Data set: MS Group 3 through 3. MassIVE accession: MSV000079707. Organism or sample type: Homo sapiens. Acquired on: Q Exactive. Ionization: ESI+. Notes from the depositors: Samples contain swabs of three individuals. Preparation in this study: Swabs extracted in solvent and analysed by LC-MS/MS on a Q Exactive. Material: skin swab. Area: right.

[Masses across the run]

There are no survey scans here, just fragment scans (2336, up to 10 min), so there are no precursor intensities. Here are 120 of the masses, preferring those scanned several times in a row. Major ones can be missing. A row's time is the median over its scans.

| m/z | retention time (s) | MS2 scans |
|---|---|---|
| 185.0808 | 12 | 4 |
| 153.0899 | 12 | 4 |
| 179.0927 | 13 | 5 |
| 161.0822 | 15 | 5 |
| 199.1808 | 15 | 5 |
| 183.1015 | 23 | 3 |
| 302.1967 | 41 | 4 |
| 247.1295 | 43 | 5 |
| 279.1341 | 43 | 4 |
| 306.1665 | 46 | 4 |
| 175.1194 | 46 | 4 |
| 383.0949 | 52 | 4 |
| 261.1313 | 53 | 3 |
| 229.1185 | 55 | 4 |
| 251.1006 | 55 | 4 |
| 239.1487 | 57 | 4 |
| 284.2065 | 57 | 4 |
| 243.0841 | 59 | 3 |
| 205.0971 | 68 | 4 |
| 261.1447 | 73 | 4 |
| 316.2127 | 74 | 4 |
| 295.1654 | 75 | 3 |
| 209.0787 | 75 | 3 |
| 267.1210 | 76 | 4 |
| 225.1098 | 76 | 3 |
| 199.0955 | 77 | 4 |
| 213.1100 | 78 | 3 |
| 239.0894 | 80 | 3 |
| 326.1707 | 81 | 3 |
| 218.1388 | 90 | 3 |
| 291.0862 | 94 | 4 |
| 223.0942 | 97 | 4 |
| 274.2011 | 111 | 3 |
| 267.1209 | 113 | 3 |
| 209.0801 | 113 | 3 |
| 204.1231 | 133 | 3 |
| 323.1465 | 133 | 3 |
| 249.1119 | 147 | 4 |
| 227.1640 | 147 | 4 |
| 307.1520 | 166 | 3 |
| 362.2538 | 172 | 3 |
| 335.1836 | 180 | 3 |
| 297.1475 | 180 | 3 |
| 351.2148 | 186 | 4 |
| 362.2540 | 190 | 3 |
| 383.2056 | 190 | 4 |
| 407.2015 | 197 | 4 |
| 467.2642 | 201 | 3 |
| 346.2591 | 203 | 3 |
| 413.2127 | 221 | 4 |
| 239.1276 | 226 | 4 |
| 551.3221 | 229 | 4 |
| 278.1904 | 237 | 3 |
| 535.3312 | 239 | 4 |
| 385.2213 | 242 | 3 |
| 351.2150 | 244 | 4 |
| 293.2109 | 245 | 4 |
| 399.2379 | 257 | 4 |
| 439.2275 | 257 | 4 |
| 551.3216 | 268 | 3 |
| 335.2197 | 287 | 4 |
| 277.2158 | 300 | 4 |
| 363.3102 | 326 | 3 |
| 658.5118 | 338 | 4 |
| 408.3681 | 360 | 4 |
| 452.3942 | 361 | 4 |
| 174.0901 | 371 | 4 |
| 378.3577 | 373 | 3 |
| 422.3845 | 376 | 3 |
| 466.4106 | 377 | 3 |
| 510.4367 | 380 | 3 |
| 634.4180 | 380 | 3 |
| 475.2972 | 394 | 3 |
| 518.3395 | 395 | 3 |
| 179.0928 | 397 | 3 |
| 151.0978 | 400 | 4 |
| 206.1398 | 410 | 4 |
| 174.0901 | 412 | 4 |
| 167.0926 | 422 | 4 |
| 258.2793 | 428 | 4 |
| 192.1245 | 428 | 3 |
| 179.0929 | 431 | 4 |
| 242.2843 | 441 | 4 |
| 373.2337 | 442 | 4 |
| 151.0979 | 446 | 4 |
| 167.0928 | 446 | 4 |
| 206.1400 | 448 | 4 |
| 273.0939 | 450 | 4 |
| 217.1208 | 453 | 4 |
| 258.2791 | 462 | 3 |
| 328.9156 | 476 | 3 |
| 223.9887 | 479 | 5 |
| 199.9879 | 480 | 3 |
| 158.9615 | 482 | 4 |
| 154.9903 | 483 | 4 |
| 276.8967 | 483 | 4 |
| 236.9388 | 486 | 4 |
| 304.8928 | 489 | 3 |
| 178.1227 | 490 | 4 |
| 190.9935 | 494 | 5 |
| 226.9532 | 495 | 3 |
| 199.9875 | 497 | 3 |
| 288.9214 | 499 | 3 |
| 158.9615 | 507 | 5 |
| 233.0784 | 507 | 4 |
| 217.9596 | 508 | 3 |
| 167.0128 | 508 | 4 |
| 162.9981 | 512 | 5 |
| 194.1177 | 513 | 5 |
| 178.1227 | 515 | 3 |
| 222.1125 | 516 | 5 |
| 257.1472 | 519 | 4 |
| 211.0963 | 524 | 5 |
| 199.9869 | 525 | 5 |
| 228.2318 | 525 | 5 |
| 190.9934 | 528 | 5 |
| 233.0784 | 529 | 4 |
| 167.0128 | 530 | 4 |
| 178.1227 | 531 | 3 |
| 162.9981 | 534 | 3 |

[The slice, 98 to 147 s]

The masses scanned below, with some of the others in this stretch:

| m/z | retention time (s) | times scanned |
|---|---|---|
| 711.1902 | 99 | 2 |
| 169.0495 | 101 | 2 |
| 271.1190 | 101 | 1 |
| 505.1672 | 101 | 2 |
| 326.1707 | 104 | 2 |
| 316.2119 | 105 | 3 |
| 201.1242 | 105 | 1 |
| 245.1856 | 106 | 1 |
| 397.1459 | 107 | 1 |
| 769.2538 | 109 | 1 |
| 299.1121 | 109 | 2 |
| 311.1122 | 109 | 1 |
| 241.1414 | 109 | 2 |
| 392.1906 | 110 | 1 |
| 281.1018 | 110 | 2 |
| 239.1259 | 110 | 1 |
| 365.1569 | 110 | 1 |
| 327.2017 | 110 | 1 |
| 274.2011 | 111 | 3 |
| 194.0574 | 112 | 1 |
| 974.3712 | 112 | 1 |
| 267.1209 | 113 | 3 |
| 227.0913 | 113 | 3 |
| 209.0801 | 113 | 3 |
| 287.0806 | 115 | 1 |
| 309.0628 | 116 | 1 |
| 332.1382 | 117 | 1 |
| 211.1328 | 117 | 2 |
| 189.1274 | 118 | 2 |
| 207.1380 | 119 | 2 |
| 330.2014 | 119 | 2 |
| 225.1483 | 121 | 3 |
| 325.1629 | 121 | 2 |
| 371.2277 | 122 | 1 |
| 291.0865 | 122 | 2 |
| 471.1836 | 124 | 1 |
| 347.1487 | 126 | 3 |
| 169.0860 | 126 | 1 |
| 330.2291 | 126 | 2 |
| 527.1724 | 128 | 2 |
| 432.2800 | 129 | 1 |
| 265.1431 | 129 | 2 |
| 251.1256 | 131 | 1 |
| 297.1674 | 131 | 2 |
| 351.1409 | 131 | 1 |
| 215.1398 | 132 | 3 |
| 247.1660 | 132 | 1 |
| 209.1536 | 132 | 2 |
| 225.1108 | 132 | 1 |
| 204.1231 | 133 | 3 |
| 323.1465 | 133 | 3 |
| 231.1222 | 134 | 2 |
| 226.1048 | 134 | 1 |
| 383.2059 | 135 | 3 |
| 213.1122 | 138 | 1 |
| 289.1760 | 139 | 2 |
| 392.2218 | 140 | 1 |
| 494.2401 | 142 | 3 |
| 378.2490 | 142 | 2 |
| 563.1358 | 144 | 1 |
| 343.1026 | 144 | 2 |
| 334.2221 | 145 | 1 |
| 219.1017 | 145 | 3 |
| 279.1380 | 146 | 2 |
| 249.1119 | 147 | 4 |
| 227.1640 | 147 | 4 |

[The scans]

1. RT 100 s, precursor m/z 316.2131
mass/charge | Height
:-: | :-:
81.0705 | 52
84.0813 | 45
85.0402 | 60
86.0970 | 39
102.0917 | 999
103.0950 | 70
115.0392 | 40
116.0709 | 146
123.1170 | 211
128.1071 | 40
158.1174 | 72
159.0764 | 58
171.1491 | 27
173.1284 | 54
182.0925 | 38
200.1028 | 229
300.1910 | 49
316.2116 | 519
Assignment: C16H30NO5+; most likely C16H29NO5 as [M+H]+. No structure assigned. Confidence 0.83.
Candidates for C16H29NO5 [M+H]+, with the chance of each:
  COC(=O)CCC(=O)OCCN1C(C)(C)CC(O)CC1(C)C: 0.13
  none of these: 0.87
Assigned peaks:
  81.0705 C6H9+
  84.0813 C5H10N+
  102.0917 C5H12NO+
  115.0392 C5H7O3+
  116.0709 C5H10NO2+
  123.1170 C9H15+ (loss of C7H15NO5)
  158.1174 C8H16NO2+ (loss of C8H14O3)
  316.2116 precursor

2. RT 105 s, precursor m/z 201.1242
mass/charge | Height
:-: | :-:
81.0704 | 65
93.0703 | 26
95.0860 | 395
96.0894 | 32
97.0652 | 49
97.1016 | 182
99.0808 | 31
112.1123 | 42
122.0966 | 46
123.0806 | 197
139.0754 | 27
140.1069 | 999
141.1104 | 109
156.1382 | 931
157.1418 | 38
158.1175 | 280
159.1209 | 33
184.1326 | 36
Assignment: Best ion formula, uncertain: C9H17N2O3+. This spectrum alone may not be enough to confirm it. Confidence 0.71.
Assigned peaks:
  81.0704 C6H9+ (loss of C3H8N2O3)
  95.0860 C7H11+ (loss of C2H6N2O3)
  97.0652 C6H9O+ (loss of C3H8N2O2)
  97.1016 C7H13+ (loss of C2H4N2O3)
  112.1123 C7H14N+ (loss of C2H3NO3)
  122.0966 C8H12N+ (loss of CH5NO3)
  140.1069 C8H14NO+ (loss of CH3NO2)
  158.1175 C8H16NO2+ (loss of HNCO)

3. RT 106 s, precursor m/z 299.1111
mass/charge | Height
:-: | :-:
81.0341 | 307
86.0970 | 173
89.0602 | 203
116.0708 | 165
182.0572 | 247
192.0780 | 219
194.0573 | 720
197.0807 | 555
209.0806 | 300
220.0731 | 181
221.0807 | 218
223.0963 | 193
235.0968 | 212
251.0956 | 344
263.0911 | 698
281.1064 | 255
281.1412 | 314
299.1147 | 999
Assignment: Mass differences fit 2 H2O to 263.0911. Fragments with one fitting formula: 116.0708 C5H10NO2+, 89.0602 C4H9O2+, 86.0970 C5H12N+, 81.0341 C5H5O+. Possible markers: 89.0602 (polyethylene glycol unit), 86.0970 (leucine or isoleucine immonium).

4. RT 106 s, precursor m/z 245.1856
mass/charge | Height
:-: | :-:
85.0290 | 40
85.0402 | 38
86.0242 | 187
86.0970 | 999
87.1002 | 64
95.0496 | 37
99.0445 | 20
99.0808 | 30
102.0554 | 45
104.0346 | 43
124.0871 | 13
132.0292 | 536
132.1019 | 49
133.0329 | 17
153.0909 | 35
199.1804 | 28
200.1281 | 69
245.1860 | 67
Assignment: Tentatively Leucylleucine, CC(C)CC(N)C(=O)NC(CC(C)C)C(=O)O or a related isomer (C12H24N2O3, [M+H]+). Confidence 0.51. Class: Carboxylic acids and derivatives.
Assigned peaks:
  85.0290 C4H5O2+ (loss of C8H20N2O)
  86.0242 C3H4NO2+ (loss of C9H21NO)
  86.0970 C5H12N+ (loss of C7H13NO3)
  102.0554 C4H8NO2+ (loss of C8H17NO)
  104.0346 C3H6NO3+ (loss of C9H19N)
  132.1019 C6H14NO2+ (loss of C6H11NO)
  200.1281 C10H18NO3+ (loss of C2H7N)
  245.1860 precursor

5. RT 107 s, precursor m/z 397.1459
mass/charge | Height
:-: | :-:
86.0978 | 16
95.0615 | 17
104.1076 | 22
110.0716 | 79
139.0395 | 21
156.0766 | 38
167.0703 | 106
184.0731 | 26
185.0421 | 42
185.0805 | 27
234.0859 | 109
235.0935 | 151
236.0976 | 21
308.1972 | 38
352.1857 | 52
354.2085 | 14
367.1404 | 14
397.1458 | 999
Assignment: Mass differences fit C6H10O5 to 235.0935. Fragments with one fitting formula: 156.0766 C6H10N3O2+, 139.0395 C7H7O3+, 104.1076 C5H14NO+.

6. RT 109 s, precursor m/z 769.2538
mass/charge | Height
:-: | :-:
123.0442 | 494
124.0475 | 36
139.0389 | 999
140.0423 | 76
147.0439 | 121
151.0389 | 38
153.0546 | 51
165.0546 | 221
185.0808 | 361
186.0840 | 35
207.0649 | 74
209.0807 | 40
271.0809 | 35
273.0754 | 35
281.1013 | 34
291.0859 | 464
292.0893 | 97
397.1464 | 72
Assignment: Best ion formula, uncertain: C35H45O19+. Confidence 0.67.
Assigned peaks:
  123.0442 C7H7O2+
  139.0389 C7H7O3+
  147.0439 C9H7O2+
  153.0546 C8H9O3+
  165.0546 C9H9O3+
  185.0808 C9H13O4+
  207.0649 C11H11O4+
  209.0807 C11H13O4+
  291.0859 C15H15O6+

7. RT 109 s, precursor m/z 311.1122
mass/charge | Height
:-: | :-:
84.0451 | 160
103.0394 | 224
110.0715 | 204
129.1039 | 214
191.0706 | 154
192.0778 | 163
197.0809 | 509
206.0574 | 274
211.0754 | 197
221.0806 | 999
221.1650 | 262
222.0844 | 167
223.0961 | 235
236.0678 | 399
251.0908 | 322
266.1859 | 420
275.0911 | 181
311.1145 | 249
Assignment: Mass differences fit 2 H2O to 275.0911, C2H4O2 to 251.0908. Fragments with one fitting formula: 103.0394 C4H7O3+, 84.0451 C4H6NO+. Possible markers: 84.0451 (glutamate or glutamine fragment).

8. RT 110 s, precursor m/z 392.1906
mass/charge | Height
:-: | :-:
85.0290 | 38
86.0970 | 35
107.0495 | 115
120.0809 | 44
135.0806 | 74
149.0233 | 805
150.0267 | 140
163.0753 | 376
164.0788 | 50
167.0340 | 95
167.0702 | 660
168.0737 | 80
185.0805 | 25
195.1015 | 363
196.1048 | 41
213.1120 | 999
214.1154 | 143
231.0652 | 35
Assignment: Tentatively Dihydrosyringin, COc1cc(CCCO)cc(OC)c1OC1OC(CO)C(O)C(O)C1O or a related isomer (C17H26O9, [M+NH4]+). Confidence 0.62. Class: Organooxygen compounds.
Assigned peaks:
  107.0495 C7H7O+
  135.0806 C9H11O+
  149.0233 C8H5O3+
  163.0753 C10H11O2+
  167.0340 C8H7O4+
  167.0702 C9H11O3+
  195.1015 C11H15O3+ (loss of C6H15NO6)
  213.1120 C11H17O4+ (loss of C6H13NO5)

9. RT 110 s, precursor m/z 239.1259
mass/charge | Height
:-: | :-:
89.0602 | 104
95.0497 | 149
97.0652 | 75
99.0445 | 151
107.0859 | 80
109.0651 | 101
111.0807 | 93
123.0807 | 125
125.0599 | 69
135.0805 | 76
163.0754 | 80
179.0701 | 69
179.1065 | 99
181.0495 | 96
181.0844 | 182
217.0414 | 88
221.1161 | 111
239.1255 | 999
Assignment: Best ion formula, uncertain: C11H20NaO4+. This spectrum alone may not be enough to confirm it. Confidence 0.62.
Assigned peaks:
  89.0602 C4H9O2+ (loss of C7H11NaO2)
  95.0497 C6H7O+
  97.0652 C6H9O+ (loss of C5H11NaO3)
  99.0445 C5H7O2+ (loss of C6H13NaO2)
  107.0859 C8H11+
  109.0651 C7H9O+
  111.0807 C7H11O+ (loss of C4H9NaO3)
  125.0599 C7H9O2+
  135.0805 C9H11O+
  179.1065 C11H15O2+
  181.0844 C8H14NaO3+ (loss of C3H6O)
  221.1161 C11H18NaO3+ (loss of H2O)
  239.1255 precursor

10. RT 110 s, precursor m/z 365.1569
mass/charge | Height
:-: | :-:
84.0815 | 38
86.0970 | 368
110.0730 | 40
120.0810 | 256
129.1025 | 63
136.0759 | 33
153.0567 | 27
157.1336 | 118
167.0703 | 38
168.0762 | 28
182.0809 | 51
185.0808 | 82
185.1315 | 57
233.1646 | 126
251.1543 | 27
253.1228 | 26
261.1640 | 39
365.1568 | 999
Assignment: Fragments with one fitting formula: 168.0762 C7H10N3O2+, 136.0759 C8H10NO+, 129.1025 C6H13N2O+, 120.0810 C8H10N+, 86.0970 C5H12N+, 84.0815 C5H10N+. Possible markers: 120.0810 (phenylalanine immonium), 86.0970 (leucine or isoleucine immonium).

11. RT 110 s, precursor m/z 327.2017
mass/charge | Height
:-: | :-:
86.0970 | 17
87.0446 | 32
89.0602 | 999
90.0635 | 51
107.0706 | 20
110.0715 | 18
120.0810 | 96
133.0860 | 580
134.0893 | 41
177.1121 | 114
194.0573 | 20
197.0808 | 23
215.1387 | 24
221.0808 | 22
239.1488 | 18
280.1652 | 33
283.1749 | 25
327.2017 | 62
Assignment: Best structure, with high confidence: heptaethylene glycol, OCCOCCOCCOCCOCCOCCOCCO (C14H30O8, [M+H]+). Confidence 0.94. Class: Organooxygen compounds.
Candidates for C14H30O8 [M+H]+, with the chance of each:
  heptaethylene glycol, OCCOCCOCCOCCOCCOCCOCCO: 0.94
  none of these: 0.06
Assigned peaks:
  89.0602 C4H9O2+ from *CCOCCO
  133.0860 C6H13O3+ from *CCOCCOCCO
  177.1121 C8H17O4+ from *CCOCCOCCOCCO
  327.2017 precursor

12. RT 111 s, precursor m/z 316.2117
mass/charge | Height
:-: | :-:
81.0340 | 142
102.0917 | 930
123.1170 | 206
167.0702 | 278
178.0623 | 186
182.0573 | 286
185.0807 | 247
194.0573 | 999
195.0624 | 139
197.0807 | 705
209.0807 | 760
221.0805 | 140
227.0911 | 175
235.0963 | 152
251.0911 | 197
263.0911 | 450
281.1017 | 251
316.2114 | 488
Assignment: Best ion formula, uncertain: C16H30NO5+. This scan alone may not settle the call. Much of the strong signal is not assigned to this ion.

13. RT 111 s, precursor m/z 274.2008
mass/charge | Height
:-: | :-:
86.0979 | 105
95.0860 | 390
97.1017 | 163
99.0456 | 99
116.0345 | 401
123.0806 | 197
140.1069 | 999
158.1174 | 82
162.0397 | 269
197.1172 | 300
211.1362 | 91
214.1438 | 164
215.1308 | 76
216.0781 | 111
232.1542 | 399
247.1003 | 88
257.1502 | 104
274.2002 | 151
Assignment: Best ion formula, uncertain: C14H28NO4+. This scan alone may not settle the call. Confidence 0.84.
Assigned peaks:
  95.0860 C7H11+ (loss of C7H17NO4)
  97.1017 C7H13+ (loss of C7H15NO4)
  116.0345 C4H6NO3+ (loss of C10H22O)
  140.1069 C8H14NO+ (loss of C6H14O3)
  158.1174 C8H16NO2+ (loss of C6H12O2)
  197.1172 C11H17O3+
  214.1438 C11H20NO3+ (loss of C3H8O)
  232.1542 C11H22NO4+ (loss of C3H6)
  274.2002 precursor

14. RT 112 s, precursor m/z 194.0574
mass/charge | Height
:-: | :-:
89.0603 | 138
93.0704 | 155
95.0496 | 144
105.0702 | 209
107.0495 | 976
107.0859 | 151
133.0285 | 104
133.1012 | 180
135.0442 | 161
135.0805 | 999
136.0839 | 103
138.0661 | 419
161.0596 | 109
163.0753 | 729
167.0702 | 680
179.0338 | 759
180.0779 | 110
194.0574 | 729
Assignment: Fragments with one fitting formula: 138.0661 C6H8N3O+, 95.0496 C6H7O+, 89.0603 C4H9O2+.

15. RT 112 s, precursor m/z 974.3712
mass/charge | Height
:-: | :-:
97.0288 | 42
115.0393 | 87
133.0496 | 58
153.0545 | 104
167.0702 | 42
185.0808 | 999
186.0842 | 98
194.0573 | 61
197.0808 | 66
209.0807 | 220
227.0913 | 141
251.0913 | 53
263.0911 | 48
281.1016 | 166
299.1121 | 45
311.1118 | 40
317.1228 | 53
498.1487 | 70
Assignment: Best ion formula, uncertain: C40H64NO26+. Confidence 0.67.
Assigned peaks:
  97.0288 C5H5O2+
  115.0393 C5H7O3+
  133.0496 C5H9O4+
  153.0545 C8H9O3+
  167.0702 C9H11O3+
  185.0808 C9H13O4+
  197.0808 C10H13O4+
  209.0807 C11H13O4+
  227.0913 C11H15O5+
  251.0913 C13H15O5+
  263.0911 C14H15O5+
  281.1016 C14H17O6+
  299.1121 C14H19O7+
  311.1118 C15H19O7+
  317.1228 C14H21O8+
  498.1487 C36H20NO2+

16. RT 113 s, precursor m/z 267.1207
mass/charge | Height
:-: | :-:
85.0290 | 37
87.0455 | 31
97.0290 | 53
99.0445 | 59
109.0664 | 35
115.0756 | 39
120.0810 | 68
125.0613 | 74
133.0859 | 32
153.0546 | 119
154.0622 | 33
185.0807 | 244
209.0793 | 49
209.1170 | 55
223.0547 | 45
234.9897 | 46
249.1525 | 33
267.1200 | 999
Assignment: Fragments with one fitting formula: 120.0810 C8H10N+, 115.0756 C6H11O2+, 99.0445 C5H7O2+, 97.0290 C5H5O2+, 85.0290 C4H5O2+. Possible markers: 120.0810 (phenylalanine immonium).

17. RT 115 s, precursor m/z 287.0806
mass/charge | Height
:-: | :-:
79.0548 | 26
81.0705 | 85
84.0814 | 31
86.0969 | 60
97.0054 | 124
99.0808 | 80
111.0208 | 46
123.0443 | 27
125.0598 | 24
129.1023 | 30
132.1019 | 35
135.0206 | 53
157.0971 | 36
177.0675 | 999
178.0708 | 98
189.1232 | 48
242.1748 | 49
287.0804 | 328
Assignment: Tentatively CCC1(COP(C)(=O)OC)COP(C)(=O)OC1 or a related isomer (C9H20O6P2, [M+H]+). Confidence 0.51.
Candidates for C9H20O6P2 [M+H]+, with the chance of each:
  CCC1(COP(C)(=O)OC)COP(C)(=O)OC1: 0.38
  COP1(=O)OC(C)(P(=O)(OC)OC)CC1(C)C: 0.06
  none of these: 0.56
Assigned peaks:
  81.0705 C6H9+
  97.0054 CH6O3P+ (loss of C8H15O3P)
  99.0808 C6H11O+ (loss of C3H10O5P2)
  111.0208 C2H8O3P+ (loss of C7H13O3P)
  135.0206 C4H8O3P+ (loss of C5H13O3P)
  177.0675 C7H14O3P+ (loss of C2H7O3P)
  287.0804 precursor

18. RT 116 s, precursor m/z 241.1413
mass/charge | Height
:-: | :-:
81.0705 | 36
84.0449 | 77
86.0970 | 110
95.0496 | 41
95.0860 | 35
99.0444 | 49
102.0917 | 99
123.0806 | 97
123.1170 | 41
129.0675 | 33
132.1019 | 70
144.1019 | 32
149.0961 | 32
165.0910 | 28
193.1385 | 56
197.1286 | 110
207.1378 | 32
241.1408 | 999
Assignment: Mass differences fit CH4S to 193.1385. Fragments with one fitting formula: 102.0917 C5H12NO+, 86.0970 C5H12N+. Possible markers: 86.0970 (leucine or isoleucine immonium).

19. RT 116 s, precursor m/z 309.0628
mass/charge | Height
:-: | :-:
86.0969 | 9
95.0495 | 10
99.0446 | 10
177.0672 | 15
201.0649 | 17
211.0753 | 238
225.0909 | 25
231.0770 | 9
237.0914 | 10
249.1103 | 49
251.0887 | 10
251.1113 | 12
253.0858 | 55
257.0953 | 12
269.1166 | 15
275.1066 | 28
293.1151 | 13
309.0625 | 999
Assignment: Appears at about the same time as scan 17, and the two masses fit one molecule, C9H20O6P2, as [M+H]+ there and [M+Na]+ here. The ion is then C9H20NaO6P2+.

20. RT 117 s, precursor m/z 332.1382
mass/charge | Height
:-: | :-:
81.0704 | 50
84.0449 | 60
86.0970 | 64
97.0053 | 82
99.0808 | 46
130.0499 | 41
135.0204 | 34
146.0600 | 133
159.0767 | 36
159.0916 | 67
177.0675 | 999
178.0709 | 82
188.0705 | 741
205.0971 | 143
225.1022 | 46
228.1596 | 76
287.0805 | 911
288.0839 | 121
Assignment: Mass differences fit C2H7N to 287.0805. Fragments with one fitting formula: 159.0916 C10H11N2+, 86.0970 C5H12N+, 84.0449 C4H6NO+. Tentative formulas, best first: C12H22N5O4S+ 0.09.

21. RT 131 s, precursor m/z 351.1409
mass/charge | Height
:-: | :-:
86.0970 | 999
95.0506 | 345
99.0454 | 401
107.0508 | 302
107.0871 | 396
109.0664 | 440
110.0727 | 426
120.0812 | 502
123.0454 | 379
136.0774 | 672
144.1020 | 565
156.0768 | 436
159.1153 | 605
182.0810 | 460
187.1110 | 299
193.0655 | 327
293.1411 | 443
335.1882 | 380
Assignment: Fragments with one fitting formula: 156.0768 C6H10N3O2+, 144.1020 C7H14NO2+, 120.0812 C8H10N+, 86.0970 C5H12N+. Possible markers: 120.0812 (phenylalanine immonium), 86.0970 (leucine or isoleucine immonium).

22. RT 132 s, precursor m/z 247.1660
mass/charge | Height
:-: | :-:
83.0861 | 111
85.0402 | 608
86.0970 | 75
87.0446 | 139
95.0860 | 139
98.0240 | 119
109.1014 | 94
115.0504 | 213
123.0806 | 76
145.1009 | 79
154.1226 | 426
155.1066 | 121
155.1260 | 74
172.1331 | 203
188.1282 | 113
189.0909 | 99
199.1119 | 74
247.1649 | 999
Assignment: Mass differences fit C2H5NO2 to 172.1331. Fragments with one fitting formula: 115.0504 C4H7N2O2+, 109.1014 C8H13+, 95.0860 C7H11+, 87.0446 C4H7O2+, 86.0970 C5H12N+, 85.0402 C3H5N2O+, 83.0861 C6H11+. Tentative formulas, best first: C11H23N2O4+ 0.11.

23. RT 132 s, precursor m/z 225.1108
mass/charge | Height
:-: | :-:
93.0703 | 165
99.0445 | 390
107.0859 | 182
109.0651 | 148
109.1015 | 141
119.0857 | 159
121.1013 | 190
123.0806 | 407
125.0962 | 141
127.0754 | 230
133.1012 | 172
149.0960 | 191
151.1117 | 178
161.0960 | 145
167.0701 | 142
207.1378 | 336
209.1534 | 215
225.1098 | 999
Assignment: Best ion formula, uncertain: C10H18NaO4+. This spectrum alone may not be enough to confirm it. Confidence 0.66.
Assigned peaks:
  93.0703 C7H9+
  99.0445 C5H7O2+ (loss of C5H11NaO2)
  107.0859 C8H11+
  109.0651 C7H9O+
  109.1015 C8H13+ (loss of C2H5NaO4)
  119.0857 C9H11+
  121.1013 C9H13+
  127.0754 C7H11O2+ (loss of C3H7NaO2)
  133.1012 C10H13+
  149.0960 C10H13O+
  151.1117 C10H15O+
  225.1098 precursor

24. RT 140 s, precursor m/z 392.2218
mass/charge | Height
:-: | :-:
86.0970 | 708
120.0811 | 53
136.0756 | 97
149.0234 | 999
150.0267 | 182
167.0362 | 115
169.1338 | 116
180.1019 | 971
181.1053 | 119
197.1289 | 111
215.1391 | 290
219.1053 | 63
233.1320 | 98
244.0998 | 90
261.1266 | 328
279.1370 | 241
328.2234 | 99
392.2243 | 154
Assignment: C17H34N3O5S+; most likely C17H33N3O5S as [M+H]+. No structure assigned. Confidence 0.79.
Assigned peaks:
  86.0970 C5H12N+
  120.0811 C8H10N+
  136.0756 C8H10NO+
  149.0234 C8H5O3+
  169.1338 C9H17N2O+
  180.1019 C10H14NO2+
  197.1289 C10H17N2O2+ (loss of C7H17NO3S)
  215.1391 C10H19N2O3+ (loss of C7H15NO2S)
  219.1053 C10H19O3S+ (loss of C7H15N3O2)
  233.1320 C10H21N2O2S+ (loss of C7H13NO3)
  244.0998 C11H18NO3S+ (loss of C6H16N2O2)
  261.1266 C11H21N2O3S+ (loss of C6H13NO2)
  279.1370 C11H23N2O4S+ (loss of C6H11NO)
  328.2234 C16H30N3O4+ (loss of CH4OS)
  392.2243 precursor

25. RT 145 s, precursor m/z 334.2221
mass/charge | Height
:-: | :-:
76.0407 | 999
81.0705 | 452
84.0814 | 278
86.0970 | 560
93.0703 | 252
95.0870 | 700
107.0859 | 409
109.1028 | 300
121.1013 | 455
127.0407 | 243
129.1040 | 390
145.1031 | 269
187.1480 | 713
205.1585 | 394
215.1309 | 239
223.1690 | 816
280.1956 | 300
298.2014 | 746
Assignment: C16H32NO6+; most likely C16H31NO6 as [M+H]+. No structure assigned. Confidence 0.96. Class: Carboxylic acids and derivatives.
Candidates for C16H31NO6 [M+H]+, with the chance of each:
  O=C(O)CNC(=O)CCCCCCCC(O)C(O)CCCCO (in silico): 0.13
  none of these: 0.87
Assigned peaks:
  81.0705 C6H9+
  84.0814 C5H10N+
  86.0970 C5H12N+
  93.0703 C7H9+
  107.0859 C8H11+
  121.1013 C9H13+
  187.1480 C14H19+
  205.1585 C14H21O+
  215.1309 C14H17NO+•
  223.1690 C14H23O2+
  298.2014 C16H28NO4+ (loss of 2 H2O)

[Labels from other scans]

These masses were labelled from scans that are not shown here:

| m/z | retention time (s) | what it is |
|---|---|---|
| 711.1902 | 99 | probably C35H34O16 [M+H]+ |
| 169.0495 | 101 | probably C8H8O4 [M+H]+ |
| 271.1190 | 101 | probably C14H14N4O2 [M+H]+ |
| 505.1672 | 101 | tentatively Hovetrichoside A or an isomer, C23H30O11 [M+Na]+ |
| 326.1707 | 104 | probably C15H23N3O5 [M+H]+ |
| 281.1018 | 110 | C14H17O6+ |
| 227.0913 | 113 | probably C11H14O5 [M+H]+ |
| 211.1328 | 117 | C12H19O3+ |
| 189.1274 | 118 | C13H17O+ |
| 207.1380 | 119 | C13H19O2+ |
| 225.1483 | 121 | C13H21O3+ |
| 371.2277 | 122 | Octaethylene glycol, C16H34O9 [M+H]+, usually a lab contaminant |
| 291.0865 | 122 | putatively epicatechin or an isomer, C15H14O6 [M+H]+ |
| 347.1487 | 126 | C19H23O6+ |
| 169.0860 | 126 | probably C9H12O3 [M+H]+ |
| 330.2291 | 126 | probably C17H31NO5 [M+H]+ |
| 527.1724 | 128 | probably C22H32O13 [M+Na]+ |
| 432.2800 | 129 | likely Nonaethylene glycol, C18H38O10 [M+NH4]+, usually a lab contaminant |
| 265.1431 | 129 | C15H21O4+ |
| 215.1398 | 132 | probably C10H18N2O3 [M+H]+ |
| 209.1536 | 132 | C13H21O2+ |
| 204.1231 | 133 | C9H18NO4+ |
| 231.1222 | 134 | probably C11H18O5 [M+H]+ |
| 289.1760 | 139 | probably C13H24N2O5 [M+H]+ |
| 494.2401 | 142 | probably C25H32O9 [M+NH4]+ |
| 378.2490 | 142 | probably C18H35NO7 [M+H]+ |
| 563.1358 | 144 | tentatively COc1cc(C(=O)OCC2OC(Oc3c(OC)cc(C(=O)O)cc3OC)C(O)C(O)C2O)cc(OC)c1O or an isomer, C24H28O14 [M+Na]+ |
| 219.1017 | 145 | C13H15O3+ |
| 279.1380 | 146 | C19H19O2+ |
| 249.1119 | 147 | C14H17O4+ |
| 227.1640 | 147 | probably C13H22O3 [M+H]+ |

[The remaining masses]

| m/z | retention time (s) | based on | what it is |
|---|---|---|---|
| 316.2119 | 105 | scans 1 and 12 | probably C16H29NO5 [M+H]+ |
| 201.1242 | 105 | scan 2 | tentatively C9H17N2O3+ |
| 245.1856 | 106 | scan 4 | tentatively Leucylleucine or an isomer, C12H24N2O3 [M+H]+ |
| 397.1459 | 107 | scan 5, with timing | probably [M+Na]+ of the molecule that gives 392.1906 (tentatively Dihydrosyringin or an isomer) |
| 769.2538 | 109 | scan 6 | tentatively C35H45O19+ |
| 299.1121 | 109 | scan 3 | unassigned |
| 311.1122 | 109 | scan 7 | unassigned |
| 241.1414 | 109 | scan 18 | unassigned |
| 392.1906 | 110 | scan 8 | tentatively Dihydrosyringin or an isomer, C17H26O9 [M+NH4]+ |
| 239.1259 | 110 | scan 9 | tentatively C11H20NaO4+ |
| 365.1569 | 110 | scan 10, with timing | probably [M+K]+ of the molecule that gives 327.2017 (heptaethylene glycol), usually a lab contaminant |
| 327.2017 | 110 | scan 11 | heptaethylene glycol, C14H30O8 [M+H]+, usually a lab contaminant |
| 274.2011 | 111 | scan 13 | tentatively C14H28NO4+ |
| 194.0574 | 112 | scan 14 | unassigned |
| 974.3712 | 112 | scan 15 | tentatively C40H64NO26+ |
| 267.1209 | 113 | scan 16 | unassigned |
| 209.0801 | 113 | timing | probably [M+H-H2O]+ of the molecule that gives 227.0913 (C11H14O5) |
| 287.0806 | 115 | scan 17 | tentatively CCC1(COP(C)(=O)OC)COP(C)(=O)OC1 or an isomer, C9H20O6P2 [M+H]+, usually a lab contaminant |
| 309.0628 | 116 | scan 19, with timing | probably [M+Na]+ of the molecule that gives 287.0806 (tentatively CCC1(COP(C)(=O)OC)COP(C)(=O)OC1 or an isomer), usually a lab contaminant |
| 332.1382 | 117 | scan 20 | unassigned |
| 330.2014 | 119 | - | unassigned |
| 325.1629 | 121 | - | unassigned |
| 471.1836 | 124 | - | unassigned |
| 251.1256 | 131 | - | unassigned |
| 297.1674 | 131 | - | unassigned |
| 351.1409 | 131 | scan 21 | unassigned |
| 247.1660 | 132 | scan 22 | unassigned |
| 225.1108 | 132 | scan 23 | tentatively C10H18NaO4+ |
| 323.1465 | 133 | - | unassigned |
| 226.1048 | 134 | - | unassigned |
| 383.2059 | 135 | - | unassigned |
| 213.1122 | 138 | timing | probably [M+H-H2O]+ of the molecule that gives 231.1222 (C11H18O5) |
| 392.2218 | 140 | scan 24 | probably C17H33N3O5S [M+H]+ |
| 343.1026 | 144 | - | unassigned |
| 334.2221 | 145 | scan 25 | probably C16H31NO6 [M+H]+ |

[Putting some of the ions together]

- At 110 s, 2 masses probably come from one molecule, tentatively Dihydrosyringin or an isomer (C17H26O9): 392.1906 [M+NH4]+ and 397.1459 [M+Na]+.
- At 110 s, 2 masses probably come from one molecule, heptaethylene glycol (C14H30O8), usually a lab contaminant: 327.2017 [M+H]+ and 365.1569 [M+K]+.
- At 113 s, 2 masses probably come from one molecule, C11H14O5: 227.0913 [M+H]+ and 209.0801 [M+H-H2O]+.
- At 115 s, 2 masses probably come from one molecule, tentatively CCC1(COP(C)(=O)OC)COP(C)(=O)OC1 or an isomer (C9H20O6P2), usually a lab contaminant: 287.0806 [M+H]+ and 309.0628 [M+Na]+.
- At 134 s, 2 masses probably come from one molecule, C11H18O5: 231.1222 [M+H]+ and 213.1122 [M+H-H2O]+.